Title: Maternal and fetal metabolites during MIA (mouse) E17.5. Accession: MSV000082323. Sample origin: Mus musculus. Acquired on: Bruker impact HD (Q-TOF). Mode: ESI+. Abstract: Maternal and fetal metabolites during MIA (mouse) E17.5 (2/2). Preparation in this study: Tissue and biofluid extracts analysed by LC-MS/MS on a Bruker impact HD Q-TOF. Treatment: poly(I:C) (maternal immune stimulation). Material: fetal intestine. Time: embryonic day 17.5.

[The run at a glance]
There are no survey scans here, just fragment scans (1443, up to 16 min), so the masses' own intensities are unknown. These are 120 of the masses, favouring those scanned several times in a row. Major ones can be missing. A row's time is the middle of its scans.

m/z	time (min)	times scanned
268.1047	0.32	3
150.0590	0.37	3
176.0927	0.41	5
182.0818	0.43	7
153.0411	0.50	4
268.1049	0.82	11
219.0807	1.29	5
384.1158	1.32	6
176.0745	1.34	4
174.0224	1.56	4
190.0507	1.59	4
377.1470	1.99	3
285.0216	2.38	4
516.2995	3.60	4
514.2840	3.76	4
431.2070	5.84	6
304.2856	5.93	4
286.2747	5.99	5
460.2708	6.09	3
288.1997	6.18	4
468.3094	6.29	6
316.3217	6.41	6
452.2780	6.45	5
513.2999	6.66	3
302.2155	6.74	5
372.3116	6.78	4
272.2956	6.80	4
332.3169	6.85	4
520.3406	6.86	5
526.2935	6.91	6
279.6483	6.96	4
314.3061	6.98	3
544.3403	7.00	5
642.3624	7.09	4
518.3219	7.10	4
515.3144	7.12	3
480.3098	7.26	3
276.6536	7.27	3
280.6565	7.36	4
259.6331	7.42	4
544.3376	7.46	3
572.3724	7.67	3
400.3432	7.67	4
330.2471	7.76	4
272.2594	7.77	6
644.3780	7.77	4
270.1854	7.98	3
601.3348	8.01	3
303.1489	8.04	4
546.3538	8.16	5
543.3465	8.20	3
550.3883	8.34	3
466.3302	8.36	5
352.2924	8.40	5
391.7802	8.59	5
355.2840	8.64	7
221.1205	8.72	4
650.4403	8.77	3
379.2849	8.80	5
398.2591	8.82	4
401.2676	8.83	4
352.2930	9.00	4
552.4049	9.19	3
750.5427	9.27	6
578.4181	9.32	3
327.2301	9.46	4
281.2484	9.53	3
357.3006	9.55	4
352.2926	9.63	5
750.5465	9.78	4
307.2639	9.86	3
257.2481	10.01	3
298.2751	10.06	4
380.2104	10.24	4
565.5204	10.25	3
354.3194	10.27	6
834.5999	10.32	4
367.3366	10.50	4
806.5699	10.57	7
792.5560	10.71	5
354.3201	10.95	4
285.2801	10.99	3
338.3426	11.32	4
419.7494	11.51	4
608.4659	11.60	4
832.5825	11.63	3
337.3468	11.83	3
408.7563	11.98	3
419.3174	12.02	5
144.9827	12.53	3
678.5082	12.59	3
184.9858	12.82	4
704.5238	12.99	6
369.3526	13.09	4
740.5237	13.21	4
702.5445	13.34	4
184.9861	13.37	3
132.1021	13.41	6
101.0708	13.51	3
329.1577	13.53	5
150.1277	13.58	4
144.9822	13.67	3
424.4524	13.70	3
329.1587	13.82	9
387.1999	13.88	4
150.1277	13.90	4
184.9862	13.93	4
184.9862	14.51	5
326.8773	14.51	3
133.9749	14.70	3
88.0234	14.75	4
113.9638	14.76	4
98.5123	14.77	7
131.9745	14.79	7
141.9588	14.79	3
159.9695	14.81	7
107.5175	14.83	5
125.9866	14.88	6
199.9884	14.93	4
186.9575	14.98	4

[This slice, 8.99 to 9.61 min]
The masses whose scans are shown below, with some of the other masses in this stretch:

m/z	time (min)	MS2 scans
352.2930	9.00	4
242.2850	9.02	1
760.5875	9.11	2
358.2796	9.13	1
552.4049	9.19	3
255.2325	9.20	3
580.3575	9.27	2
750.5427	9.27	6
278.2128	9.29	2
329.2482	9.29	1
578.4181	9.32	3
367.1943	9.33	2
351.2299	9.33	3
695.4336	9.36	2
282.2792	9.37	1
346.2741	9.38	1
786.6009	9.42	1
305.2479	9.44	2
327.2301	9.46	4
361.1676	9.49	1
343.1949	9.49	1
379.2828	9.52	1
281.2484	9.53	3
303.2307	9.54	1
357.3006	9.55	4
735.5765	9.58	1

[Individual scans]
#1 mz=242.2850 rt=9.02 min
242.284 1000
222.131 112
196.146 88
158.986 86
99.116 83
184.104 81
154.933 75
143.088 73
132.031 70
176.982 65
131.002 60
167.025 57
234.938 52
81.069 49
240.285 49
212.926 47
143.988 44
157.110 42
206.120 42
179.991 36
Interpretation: Best ion formula, uncertain: C16H36N+.

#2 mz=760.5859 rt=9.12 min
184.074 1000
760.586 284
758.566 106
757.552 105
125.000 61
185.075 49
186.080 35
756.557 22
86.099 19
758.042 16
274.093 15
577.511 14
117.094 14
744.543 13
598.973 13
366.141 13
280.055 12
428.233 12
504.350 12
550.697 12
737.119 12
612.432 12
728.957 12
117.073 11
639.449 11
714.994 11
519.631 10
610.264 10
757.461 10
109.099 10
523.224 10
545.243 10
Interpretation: Lipid: PC 34:1 (C42H82NO8P, [M+H]+). Sum composition; the individual chains are not resolved.
Peak formulas, by exact mass: 760.586: precursor | 184.074: C5H15NO4P+ | 125.000: C2H6O4P+

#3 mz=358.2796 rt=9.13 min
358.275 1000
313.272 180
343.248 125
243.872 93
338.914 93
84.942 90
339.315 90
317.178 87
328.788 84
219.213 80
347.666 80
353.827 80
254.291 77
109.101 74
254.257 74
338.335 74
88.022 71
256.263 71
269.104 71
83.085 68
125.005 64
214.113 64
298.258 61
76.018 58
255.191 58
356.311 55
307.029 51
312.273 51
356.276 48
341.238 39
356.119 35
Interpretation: Mass differences fit CH2O2 to 312.273, C2H4O2 to 298.258. Low-mass fragments fit 109.101 C8H13+, 83.085 C6H11+.

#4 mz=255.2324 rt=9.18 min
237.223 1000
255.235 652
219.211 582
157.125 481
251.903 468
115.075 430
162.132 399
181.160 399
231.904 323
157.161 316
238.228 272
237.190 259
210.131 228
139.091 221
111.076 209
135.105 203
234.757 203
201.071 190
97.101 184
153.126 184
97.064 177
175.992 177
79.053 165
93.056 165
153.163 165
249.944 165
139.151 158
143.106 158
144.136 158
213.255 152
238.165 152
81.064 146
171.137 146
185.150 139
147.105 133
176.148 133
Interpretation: The ion is C16H31O2+.

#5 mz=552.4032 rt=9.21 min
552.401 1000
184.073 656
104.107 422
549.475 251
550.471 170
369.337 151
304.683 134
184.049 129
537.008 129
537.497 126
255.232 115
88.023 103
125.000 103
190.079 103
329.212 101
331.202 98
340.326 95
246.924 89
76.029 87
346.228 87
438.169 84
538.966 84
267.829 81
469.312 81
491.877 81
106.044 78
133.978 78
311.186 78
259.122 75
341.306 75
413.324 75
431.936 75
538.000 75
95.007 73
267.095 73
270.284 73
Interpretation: lysophosphatidylcholine; LPC 20:0; C28H58NO7P; [M+H]+.
Peak formulas, by exact mass: 552.401: precursor | 369.337: C23H45O3+ loss of C5H14NO4P | 341.306: C21H41O3+ | 255.232: C16H31O2+ | 184.073: C5H15NO4P+ | 125.000: C2H6O4P+ | 104.107: C5H14NO+

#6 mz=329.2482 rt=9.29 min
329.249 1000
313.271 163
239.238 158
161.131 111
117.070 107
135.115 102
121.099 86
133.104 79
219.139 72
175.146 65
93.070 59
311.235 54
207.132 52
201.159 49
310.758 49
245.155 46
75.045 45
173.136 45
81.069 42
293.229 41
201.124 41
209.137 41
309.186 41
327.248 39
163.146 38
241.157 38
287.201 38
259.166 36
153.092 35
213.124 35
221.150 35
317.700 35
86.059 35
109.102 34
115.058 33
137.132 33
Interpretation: The ion is C22H33O2+.

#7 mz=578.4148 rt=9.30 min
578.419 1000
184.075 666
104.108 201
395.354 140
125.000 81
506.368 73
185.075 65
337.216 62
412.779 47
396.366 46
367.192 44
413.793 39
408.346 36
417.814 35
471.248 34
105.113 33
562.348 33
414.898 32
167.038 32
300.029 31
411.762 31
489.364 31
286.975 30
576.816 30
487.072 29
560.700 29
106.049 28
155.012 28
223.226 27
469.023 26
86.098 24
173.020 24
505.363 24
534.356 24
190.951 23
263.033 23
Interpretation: Tentatively the lipid LPC 22:1 (C30H60NO7P, [M+H]+). This scan alone may not settle the call.
Peak formulas, by exact mass: 578.419: precursor | 408.346: C25H46NO3+ | 395.354: C25H47O3+ loss of C5H14NO4P | 337.216: C16H34O5P+ | 184.075: C5H15NO4P+ | 125.000: C2H6O4P+ | 106.049: C3H8NO3+ | 104.108: C5H14NO+

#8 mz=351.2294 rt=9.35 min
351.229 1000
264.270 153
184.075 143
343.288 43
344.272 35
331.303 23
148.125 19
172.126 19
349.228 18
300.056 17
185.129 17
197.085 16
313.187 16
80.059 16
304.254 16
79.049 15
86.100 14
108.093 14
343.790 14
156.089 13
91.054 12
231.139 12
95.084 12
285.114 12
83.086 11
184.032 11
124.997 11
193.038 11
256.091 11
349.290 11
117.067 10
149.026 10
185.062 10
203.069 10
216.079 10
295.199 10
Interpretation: Low-mass fragments fit 91.054 C7H7+, 83.086 C6H11+.

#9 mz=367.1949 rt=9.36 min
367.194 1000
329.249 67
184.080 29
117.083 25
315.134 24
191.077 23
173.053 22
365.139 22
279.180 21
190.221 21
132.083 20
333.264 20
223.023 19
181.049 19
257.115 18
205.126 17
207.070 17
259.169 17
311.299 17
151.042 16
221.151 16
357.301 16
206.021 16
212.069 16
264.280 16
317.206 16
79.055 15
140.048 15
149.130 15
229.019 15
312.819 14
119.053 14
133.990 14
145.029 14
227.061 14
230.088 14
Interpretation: Low-mass fragments fit 79.055 C6H7+.

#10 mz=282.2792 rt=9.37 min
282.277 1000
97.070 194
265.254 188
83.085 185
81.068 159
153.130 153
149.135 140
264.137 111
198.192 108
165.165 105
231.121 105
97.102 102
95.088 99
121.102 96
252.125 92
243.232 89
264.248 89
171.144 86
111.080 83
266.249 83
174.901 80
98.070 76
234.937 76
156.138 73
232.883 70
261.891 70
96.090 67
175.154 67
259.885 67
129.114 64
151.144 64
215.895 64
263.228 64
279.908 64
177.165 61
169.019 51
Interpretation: Mass differences fit NH3 to 265.254. Low-mass fragments fit 97.102 C7H13+, 83.085 C6H11+.

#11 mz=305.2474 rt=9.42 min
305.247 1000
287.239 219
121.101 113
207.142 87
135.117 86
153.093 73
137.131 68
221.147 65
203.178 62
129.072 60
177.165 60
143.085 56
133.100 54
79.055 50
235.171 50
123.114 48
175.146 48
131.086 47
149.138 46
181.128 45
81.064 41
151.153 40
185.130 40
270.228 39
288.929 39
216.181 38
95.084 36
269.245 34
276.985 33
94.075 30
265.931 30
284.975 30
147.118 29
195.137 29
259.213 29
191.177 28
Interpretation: The ion is C20H33O2+.

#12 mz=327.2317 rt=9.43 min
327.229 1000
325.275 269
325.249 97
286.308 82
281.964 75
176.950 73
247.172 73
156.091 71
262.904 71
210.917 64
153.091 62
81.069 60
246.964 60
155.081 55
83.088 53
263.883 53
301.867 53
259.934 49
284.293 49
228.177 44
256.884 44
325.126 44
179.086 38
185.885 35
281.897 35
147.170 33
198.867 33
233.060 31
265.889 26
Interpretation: The ion is C20H32NaO2+. This ion alone may not settle the call.

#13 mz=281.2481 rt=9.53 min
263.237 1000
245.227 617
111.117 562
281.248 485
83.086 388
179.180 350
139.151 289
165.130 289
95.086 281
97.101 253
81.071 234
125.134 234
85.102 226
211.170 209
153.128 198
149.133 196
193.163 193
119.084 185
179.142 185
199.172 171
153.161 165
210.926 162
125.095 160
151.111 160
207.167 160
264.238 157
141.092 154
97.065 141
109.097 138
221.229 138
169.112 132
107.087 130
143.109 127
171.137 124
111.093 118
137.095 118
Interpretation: The ion is C18H33O2+.
Peak formulas, by exact mass: 281.248: precursor | 263.237: C18H31O+ loss of H2O | 245.227: C18H29+ loss of 2 H2O | 211.170: C13H23O2+ loss of C5H10 | 179.180: C13H23+ loss of C5H10O2 | 153.128: C10H17O+ loss of C8H16O | 151.111: C10H15O+ loss of C8H18O | 149.133: C11H17+ loss of C7H16O2 | 141.092: C8H13O2+ loss of C10H20 | 111.117: C8H15+ loss of C10H18O2 | 107.087: C8H11+ loss of C10H22O2 | 97.101: C7H13+ loss of C11H20O2 | 97.065: C6H9O+ loss of C12H24O | 95.086: C7H11+ loss of C11H22O2 | 85.102: C6H13+ loss of C12H20O2 | 83.086: C6H11+ loss of C12H22O2

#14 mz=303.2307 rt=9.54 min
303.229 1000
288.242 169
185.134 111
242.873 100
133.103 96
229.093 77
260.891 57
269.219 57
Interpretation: Best ion formula, uncertain: C18H32NaO2+. This scan alone may not settle the call.

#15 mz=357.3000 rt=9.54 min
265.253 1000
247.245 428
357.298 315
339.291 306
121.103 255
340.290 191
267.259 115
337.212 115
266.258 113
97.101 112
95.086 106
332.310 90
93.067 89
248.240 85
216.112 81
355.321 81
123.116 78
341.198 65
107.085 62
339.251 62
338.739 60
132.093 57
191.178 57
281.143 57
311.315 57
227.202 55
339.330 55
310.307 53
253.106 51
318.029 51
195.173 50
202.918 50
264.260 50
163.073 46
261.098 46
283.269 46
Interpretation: The ion is C21H41O4+.
Peak formulas, by exact mass: 339.291: C21H39O3+ loss of H2O | 265.253: C18H33O+ loss of C3H8O3 | 227.202: C14H27O2+ loss of C7H14O2 | 123.116: C9H15+ | 97.101: C7H13+ | 95.086: C7H11+

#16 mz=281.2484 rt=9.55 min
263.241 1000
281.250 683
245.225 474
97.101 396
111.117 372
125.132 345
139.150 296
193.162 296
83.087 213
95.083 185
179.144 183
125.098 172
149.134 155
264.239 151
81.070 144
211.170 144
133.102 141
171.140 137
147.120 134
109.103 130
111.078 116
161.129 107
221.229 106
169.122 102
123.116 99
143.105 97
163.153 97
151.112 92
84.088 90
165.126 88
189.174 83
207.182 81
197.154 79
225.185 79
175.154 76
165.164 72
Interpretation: The ion is C18H33O2+. This scan alone may not settle the call.

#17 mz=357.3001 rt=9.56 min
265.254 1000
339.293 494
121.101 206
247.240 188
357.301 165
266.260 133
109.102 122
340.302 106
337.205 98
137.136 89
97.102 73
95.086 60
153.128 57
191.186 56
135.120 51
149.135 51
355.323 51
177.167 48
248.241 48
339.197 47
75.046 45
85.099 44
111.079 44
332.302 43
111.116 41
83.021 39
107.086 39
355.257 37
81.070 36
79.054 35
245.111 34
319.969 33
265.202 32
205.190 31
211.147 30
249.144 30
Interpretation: The ion is C21H41O4+. This scan alone may not settle the call.
Peak formulas, by exact mass: 357.301: precursor | 265.254: C18H33O+ loss of C3H8O3 | 153.128: C10H17O+ | 121.101: C9H13+ | 111.116: C8H15+ | 109.102: C8H13+ | 97.102: C7H13+ | 95.086: C7H11+

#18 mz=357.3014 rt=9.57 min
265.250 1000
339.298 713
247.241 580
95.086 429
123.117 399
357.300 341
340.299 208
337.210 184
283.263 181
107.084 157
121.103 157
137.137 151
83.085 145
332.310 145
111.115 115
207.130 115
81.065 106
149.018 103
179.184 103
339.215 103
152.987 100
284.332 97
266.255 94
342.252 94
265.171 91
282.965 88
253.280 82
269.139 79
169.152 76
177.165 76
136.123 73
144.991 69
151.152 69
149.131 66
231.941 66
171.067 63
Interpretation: The ion is C21H41O4+.

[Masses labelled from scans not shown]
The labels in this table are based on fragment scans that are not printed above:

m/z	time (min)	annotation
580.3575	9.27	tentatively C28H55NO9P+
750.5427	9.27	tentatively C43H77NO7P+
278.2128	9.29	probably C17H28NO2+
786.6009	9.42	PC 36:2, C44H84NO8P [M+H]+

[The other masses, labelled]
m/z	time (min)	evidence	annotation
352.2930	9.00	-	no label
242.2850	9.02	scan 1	tentatively C16H36N+
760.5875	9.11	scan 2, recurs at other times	PC 34:1, C42H82NO8P [M+H]+ (perhaps background, or a peak's tail)
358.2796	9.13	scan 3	no label
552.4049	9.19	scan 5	LPC 20:0, C28H58NO7P [M+H]+
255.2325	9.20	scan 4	probably C16H31O2+
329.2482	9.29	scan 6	probably C22H33O2+
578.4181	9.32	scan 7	tentatively LPC 22:1, C30H60NO7P [M+H]+
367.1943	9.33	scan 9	no label
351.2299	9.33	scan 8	no label
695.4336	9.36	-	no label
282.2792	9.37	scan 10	no label
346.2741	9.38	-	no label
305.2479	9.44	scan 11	probably C20H33O2+
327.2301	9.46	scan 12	probably C20H32NaO2+
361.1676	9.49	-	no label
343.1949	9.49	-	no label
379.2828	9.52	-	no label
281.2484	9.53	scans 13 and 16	C18H33O2+
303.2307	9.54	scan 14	tentatively C18H32NaO2+
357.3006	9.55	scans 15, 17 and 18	C21H41O4+
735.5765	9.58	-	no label